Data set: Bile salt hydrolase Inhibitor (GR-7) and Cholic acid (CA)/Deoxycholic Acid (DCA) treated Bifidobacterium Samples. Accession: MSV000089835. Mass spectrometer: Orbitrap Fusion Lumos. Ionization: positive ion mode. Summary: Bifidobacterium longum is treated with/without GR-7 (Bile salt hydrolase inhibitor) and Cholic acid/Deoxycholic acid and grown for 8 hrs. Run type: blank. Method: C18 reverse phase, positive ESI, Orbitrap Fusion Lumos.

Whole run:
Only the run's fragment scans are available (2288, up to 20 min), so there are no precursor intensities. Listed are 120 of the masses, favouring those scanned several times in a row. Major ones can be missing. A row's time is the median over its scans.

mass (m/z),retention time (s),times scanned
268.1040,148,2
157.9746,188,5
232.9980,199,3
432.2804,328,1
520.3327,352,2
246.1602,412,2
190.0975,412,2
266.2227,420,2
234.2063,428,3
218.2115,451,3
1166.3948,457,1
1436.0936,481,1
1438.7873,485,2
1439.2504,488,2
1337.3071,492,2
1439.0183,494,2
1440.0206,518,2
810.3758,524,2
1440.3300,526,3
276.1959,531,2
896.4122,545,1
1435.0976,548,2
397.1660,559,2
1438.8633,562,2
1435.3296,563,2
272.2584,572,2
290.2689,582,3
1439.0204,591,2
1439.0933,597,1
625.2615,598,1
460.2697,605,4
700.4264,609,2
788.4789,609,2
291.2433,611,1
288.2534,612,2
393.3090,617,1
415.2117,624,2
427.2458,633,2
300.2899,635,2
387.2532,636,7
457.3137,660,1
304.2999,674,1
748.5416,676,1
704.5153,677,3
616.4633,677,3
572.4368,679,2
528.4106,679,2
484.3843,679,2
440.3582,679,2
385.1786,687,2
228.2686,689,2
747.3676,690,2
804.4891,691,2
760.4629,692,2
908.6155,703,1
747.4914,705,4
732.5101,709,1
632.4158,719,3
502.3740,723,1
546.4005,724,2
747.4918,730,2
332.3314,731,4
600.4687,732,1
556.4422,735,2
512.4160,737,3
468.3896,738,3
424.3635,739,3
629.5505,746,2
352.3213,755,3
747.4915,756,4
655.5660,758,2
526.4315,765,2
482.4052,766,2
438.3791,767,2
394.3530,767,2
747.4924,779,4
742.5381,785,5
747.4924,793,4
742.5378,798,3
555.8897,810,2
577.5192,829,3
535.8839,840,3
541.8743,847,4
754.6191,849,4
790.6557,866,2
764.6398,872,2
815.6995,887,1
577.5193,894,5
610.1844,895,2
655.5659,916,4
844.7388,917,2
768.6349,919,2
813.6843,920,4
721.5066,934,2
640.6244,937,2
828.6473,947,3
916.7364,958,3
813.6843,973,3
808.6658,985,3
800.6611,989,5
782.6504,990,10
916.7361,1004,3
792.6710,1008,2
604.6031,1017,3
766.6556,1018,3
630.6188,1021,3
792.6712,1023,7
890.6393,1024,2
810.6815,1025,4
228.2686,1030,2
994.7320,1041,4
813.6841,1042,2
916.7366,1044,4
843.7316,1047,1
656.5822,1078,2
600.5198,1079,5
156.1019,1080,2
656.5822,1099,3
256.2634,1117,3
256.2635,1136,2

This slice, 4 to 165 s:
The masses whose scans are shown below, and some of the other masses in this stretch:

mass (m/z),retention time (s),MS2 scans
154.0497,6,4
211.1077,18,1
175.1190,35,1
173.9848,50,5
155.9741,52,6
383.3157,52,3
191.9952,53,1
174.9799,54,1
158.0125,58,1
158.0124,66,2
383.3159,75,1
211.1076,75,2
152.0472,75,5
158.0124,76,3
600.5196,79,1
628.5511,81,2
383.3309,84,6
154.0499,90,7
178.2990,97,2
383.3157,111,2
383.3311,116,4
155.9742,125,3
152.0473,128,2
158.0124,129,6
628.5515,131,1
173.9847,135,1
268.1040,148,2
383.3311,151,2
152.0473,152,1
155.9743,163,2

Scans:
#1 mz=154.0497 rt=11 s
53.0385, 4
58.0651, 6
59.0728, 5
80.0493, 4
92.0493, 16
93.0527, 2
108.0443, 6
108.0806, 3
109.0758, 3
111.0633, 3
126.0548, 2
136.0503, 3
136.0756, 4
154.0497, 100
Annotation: Fragments: 108.0443 C6H6NO+, 92.0493 C6H6N+. C7H8NO3+; most likely C7H7NO3 as [M+H]+. No structure assigned. Estimated probability 0.94.

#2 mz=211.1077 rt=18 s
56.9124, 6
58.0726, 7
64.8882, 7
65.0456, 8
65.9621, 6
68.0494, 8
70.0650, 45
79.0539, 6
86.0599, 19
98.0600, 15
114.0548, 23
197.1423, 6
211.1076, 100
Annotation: Fragments: 114.0548 C5H8NO2+, 70.0650 C4H8N+. C10H15N2O3+; most likely C10H14N2O3 as [M+H]+. No structure assigned. Estimated probability 0.92. Class: Carboxylic acids and derivatives.
Candidates for C10H14N2O3 [M+H]+, with the chance of each:
  0.34 Cyclic-Pro-hyp, O=C1C2CC(O)CN2C(=O)C2CCCN12
  0.66 something else

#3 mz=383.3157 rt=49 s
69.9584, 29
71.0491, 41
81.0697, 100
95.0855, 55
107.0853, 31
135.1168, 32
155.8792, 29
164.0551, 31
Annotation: Fragments: 95.0855 C7H11+, 81.0697 C6H9+, 71.0491 C4H7O+. A weak lead: MG 20:2, C23H42O4, [M+H]+. Estimated probability 0.58.

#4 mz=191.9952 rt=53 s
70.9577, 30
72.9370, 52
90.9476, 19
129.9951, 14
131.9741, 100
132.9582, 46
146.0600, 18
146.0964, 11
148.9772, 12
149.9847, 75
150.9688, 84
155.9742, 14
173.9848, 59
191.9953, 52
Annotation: Reads as inorganic or metal-containing ion. Estimated probability 0.80.

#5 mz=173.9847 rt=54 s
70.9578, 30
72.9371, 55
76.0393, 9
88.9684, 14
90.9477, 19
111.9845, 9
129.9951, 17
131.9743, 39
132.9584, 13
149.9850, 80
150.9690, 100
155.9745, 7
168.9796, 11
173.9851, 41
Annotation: Reads as inorganic or metal-containing ion. Estimated probability 0.80.

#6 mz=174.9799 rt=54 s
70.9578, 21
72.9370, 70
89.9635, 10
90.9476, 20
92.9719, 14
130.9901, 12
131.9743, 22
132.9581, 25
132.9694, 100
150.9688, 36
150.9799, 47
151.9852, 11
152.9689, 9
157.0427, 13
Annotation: Reads as inorganic or metal-containing ion. Estimated probability 0.65.

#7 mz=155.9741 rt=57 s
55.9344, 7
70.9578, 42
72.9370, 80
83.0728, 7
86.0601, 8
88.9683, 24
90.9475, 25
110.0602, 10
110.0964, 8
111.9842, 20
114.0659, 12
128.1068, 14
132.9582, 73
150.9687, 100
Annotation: Reads as inorganic or metal-containing ion. Estimated probability 0.80.

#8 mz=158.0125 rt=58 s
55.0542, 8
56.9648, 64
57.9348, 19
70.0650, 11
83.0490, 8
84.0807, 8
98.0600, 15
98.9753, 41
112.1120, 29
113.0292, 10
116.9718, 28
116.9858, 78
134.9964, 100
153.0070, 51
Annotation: Probably not a sample metabolite as such: calcium adduct ion, CaC4H8NO3+. Estimated probability 0.71.

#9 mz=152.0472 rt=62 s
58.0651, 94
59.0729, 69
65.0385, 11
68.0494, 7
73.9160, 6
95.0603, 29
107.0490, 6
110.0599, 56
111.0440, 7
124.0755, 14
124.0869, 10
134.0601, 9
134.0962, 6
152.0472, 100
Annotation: Low-mass fragments fit 111.0440 C6H7O2+, 107.0490 C7H7O+, 68.0494 C4H6N+, 58.0651 C3H8N+.

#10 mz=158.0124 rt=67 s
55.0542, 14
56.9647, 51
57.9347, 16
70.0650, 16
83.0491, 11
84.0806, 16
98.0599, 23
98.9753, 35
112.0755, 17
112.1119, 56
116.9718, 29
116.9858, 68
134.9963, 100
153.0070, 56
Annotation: Probably not a sample metabolite as such: calcium adduct ion, CaC4H8NO3+. Estimated probability 0.71.

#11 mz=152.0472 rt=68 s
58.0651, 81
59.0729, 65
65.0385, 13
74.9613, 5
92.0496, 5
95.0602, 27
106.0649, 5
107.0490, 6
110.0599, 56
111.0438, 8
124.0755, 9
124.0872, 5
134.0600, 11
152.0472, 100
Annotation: Low-mass fragments fit 111.0438 C6H7O2+, 107.0490 C7H7O+, 58.0651 C3H8N+.

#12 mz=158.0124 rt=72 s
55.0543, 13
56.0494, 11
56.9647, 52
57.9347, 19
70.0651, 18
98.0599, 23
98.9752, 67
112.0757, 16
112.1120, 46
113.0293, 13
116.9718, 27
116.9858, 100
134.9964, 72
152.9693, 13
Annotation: Probably not a sample metabolite as such: calcium adduct ion, CaC4H8NO3+. Estimated probability 0.71.

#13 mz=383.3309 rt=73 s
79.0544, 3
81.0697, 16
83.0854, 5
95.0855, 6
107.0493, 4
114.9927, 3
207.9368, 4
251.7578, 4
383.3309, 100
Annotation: Assigned product ions: 107.0493 C7H7O+, 95.0855 C7H11+, 83.0854 C6H11+, 81.0697 C6H9+. C27H43O+; most likely C27H42O as [M+H]+. No structure assigned. Estimated probability 0.73.
Candidates for C27H42O [M+H]+, with the chance of each:
  0.27 3,5-cholestadien-7-one, CC(C)CCCC(C)C1CCC2C3C(=O)C=C4C=CCCC4(C)C3CCC12C
  0.09 CC(C)CCCC(C)C1CCC2C3C(C=O)=C4C=CCCC4(C)C3CCC12C
  0.04 CC(C)CCCC(C)C1CCC2C3CC=C4C(=O)C=CCC4(C)C3CCC12C
  0.03 CCCCCC1CCC(COc2ccc(C3C=CC(CCC)CC3)cc2)CC1
  0.57 something else

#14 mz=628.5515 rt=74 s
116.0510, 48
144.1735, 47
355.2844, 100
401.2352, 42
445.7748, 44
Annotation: Tentative composition C37H74NO6+. Estimated probability 0.82. Class: Glycerolipids.

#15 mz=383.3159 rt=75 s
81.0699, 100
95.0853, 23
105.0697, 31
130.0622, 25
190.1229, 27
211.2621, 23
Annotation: The ion is C23H43O4+. This scan alone may not settle the call. Estimated probability 0.93.

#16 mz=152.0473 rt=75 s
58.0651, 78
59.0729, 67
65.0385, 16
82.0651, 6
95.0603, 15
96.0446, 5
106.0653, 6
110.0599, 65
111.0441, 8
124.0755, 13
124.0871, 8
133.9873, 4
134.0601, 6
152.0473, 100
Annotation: Low-mass fragments fit 111.0441 C6H7O2+, 96.0446 C5H6NO+, 58.0651 C3H8N+.

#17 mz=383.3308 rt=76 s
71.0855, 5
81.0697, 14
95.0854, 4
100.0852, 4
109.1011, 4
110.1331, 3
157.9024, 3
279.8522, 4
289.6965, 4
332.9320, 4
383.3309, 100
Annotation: Assigned ions: 109.1011 C8H13+, 95.0854 C7H11+, 81.0697 C6H9+, 71.0855 C5H11+. Tentative composition C27H43O+. Estimated probability 0.73.
Candidates for C27H42O [M+H]+, with the chance of each:
  0.26 3,5-cholestadien-7-one, CC(C)CCCC(C)C1CCC2C3C(=O)C=C4C=CCCC4(C)C3CCC12C
  0.04 CC(C)CCCC(C)C1CCC2C3C(C=O)=C4C=CCCC4(C)C3CCC12C
  0.03 COC1CC2C3CCC(C(C)CC4C=C4C)C3(C)CCC2C2(C)CCC3CC312
  0.67 something else

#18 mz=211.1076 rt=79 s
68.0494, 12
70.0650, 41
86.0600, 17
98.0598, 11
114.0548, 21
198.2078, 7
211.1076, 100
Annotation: Fragments: 114.0548 C5H8NO2+, 86.0600 C4H8NO+, 70.0650 C4H8N+. C10H15N2O3+; most likely C10H14N2O3 as [M+H]+. No structure assigned. Estimated probability 0.95. Class: Carboxylic acids and derivatives.
Candidates for C10H14N2O3 [M+H]+, with the chance of each:
  0.36 Cyclic-Pro-hyp, O=C1C2CC(O)CN2C(=O)C2CCCN12
  0.64 something else

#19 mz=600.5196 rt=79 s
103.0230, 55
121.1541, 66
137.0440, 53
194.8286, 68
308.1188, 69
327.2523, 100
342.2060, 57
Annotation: Fragments: 327.2523 C19H35O4+, 137.0440 C4H9O5+. C35H70NO6+; most likely C35H66O6 as [M+NH4]+. No structure assigned. Much of the strong signal is not assigned to this ion.

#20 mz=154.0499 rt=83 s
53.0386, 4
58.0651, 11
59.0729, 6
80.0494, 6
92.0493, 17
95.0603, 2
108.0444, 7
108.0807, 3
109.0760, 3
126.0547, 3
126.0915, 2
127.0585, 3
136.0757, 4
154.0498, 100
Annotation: Assigned product ions: 108.0444 C6H6NO+, 92.0493 C6H6N+, 80.0494 C5H6N+. C7H8NO3+; most likely C7H7NO3 as [M+H]+. No structure assigned. Estimated probability 0.95.

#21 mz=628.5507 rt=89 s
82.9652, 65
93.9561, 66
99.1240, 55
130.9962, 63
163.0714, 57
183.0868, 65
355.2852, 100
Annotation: Tentative composition C37H74NO6+. Much of the strong signal is not assigned to this ion.

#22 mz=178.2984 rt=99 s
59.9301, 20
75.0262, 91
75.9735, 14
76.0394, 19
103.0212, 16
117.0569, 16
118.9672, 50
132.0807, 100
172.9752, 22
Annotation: No annotation.

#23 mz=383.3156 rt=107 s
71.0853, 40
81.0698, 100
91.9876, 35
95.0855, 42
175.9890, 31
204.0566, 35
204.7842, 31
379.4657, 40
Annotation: Assigned product ions: 95.0855 C7H11+, 81.0698 C6H9+, 71.0853 C5H11+. Tentative composition C23H43O4+. Estimated probability 0.75.

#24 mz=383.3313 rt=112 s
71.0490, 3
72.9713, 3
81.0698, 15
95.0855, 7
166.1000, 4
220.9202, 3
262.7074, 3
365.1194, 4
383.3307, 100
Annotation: Peaks explained: 95.0855 C7H11+, 81.0698 C6H9+, 71.0490 C4H7O+. Tentative composition C27H43O+. Estimated probability 0.68.
Candidates for C27H42O [M+H]+, with the chance of each:
  0.46 3,5-cholestadien-7-one, CC(C)CCCC(C)C1CCC2C3C(=O)C=C4C=CCCC4(C)C3CCC12C
  0.54 something else

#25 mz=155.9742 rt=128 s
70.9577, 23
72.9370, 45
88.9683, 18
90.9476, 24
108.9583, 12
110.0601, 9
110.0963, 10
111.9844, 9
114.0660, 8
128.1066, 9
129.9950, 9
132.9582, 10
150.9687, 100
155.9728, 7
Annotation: Reads as inorganic or metal-containing ion. Estimated probability 0.80.

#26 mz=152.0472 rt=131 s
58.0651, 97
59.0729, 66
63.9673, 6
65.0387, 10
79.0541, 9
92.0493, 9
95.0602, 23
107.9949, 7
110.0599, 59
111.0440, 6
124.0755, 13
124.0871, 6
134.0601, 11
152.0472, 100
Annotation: Low-mass fragments fit 111.0440 C6H7O2+, 79.0541 C6H7+, 58.0651 C3H8N+.

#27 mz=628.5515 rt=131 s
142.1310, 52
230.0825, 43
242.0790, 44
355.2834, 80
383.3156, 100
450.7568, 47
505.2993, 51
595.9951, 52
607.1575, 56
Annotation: Assigned product ions: 383.3156 C23H43O4+, 355.2834 C21H39O4+. C37H74NO6+; most likely C37H70O6 as [M+NH4]+. No structure assigned.

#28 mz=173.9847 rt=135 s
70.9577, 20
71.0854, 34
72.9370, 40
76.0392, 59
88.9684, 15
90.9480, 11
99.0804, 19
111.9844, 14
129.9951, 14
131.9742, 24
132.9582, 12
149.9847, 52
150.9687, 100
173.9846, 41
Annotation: Reads as inorganic or metal-containing ion. Estimated probability 0.80.

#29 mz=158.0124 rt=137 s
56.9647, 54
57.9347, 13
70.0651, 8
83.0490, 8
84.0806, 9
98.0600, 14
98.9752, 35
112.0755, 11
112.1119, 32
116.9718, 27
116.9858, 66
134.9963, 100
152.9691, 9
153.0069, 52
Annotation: Probably not a sample metabolite as such: calcium adduct ion, CaC4H8NO3+. Estimated probability 0.71.

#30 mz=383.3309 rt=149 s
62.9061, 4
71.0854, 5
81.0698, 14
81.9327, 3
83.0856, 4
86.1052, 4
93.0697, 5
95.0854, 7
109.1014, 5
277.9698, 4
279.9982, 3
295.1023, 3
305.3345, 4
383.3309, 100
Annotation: Assigned product ions: 109.1014 C8H13+, 95.0854 C7H11+, 93.0697 C7H9+, 81.0698 C6H9+. Tentative composition C27H43O+. Estimated probability 0.75.
Candidates for C27H42O [M+H]+, with the chance of each:
  0.28 3,5-cholestadien-7-one, CC(C)CCCC(C)C1CCC2C3C(=O)C=C4C=CCCC4(C)C3CCC12C
  0.06 CC(C)CCCC(C)C1CCC2C3C(C=O)=C4C=CCCC4(C)C3CCC12C
  0.03 CC(C)CCCC(C)C1CCC2C3CC=C4C(=O)C=CCC4(C)C3CCC12C
  0.63 something else

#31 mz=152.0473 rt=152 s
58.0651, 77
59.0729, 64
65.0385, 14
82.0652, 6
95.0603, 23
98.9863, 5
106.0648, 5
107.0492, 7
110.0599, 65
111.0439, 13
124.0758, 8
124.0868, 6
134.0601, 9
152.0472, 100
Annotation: Low-mass fragments fit 111.0439 C6H7O2+, 107.0492 C7H7O+, 58.0651 C3H8N+.

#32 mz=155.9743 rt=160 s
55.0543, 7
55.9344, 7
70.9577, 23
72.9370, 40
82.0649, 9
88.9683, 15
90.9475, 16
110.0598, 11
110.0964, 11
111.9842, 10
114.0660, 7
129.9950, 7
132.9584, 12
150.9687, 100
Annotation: Reads as inorganic or metal-containing ion. Estimated probability 0.80.

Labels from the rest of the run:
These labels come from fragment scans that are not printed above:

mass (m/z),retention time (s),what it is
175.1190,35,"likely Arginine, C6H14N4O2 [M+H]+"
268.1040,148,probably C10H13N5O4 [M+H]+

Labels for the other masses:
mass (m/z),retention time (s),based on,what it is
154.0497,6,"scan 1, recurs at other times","probably C7H7NO3 [M+H]+ (perhaps background, or a peak's tail)"
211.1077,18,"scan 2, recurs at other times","probably C10H14N2O3 [M+H]+ (perhaps background, or a peak's tail)"
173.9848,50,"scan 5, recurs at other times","probably an inorganic or metal-containing ion (perhaps background, or a peak's tail)"
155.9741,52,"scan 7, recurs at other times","probably an inorganic or metal-containing ion (perhaps background, or a peak's tail)"
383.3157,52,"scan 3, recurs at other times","tentatively MG 20:2, C23H42O4 [M+H]+ (perhaps background, or a peak's tail)"
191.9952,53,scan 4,probably an inorganic or metal-containing ion
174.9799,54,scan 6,probably an inorganic or metal-containing ion
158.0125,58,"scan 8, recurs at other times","probably a calcium adduct ion (perhaps background, or a peak's tail)"
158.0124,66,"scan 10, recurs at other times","probably a calcium adduct ion (perhaps background, or a peak's tail)"
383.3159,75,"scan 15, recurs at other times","probably C23H43O4+ (perhaps background, or a peak's tail)"
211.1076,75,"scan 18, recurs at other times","probably C10H14N2O3 [M+H]+ (perhaps background, or a peak's tail)"
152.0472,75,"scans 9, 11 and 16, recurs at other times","no label (perhaps background, or a peak's tail)"
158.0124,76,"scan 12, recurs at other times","probably a calcium adduct ion (perhaps background, or a peak's tail)"
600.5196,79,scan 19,probably C35H66O6 [M+NH4]+ (the spectrum may be mixed)
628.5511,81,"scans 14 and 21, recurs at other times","tentatively C37H74NO6+ (perhaps background, or a peak's tail)"
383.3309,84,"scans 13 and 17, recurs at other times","probably C27H42O [M+H]+ (perhaps background, or a peak's tail)"
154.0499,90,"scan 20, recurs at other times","probably C7H7NO3 [M+H]+ (perhaps background, or a peak's tail)"
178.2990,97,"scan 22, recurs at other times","no label (perhaps background, or a peak's tail)"
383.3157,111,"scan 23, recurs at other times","tentatively C23H43O4+ (perhaps background, or a peak's tail)"
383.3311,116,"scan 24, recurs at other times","tentatively C27H43O+ (perhaps background, or a peak's tail)"
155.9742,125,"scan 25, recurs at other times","probably an inorganic or metal-containing ion (perhaps background, or a peak's tail)"
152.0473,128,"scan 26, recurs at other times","no label (perhaps background, or a peak's tail)"
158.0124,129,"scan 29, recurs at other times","probably a calcium adduct ion (perhaps background, or a peak's tail)"
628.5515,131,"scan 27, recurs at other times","probably C37H70O6 [M+NH4]+ (perhaps background, or a peak's tail)"
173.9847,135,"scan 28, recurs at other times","probably an inorganic or metal-containing ion (perhaps background, or a peak's tail)"
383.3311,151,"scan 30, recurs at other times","tentatively C27H43O+ (perhaps background, or a peak's tail)"
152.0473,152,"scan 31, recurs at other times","no label (perhaps background, or a peak's tail)"
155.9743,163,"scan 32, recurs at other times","probably an inorganic or metal-containing ion (perhaps background, or a peak's tail)"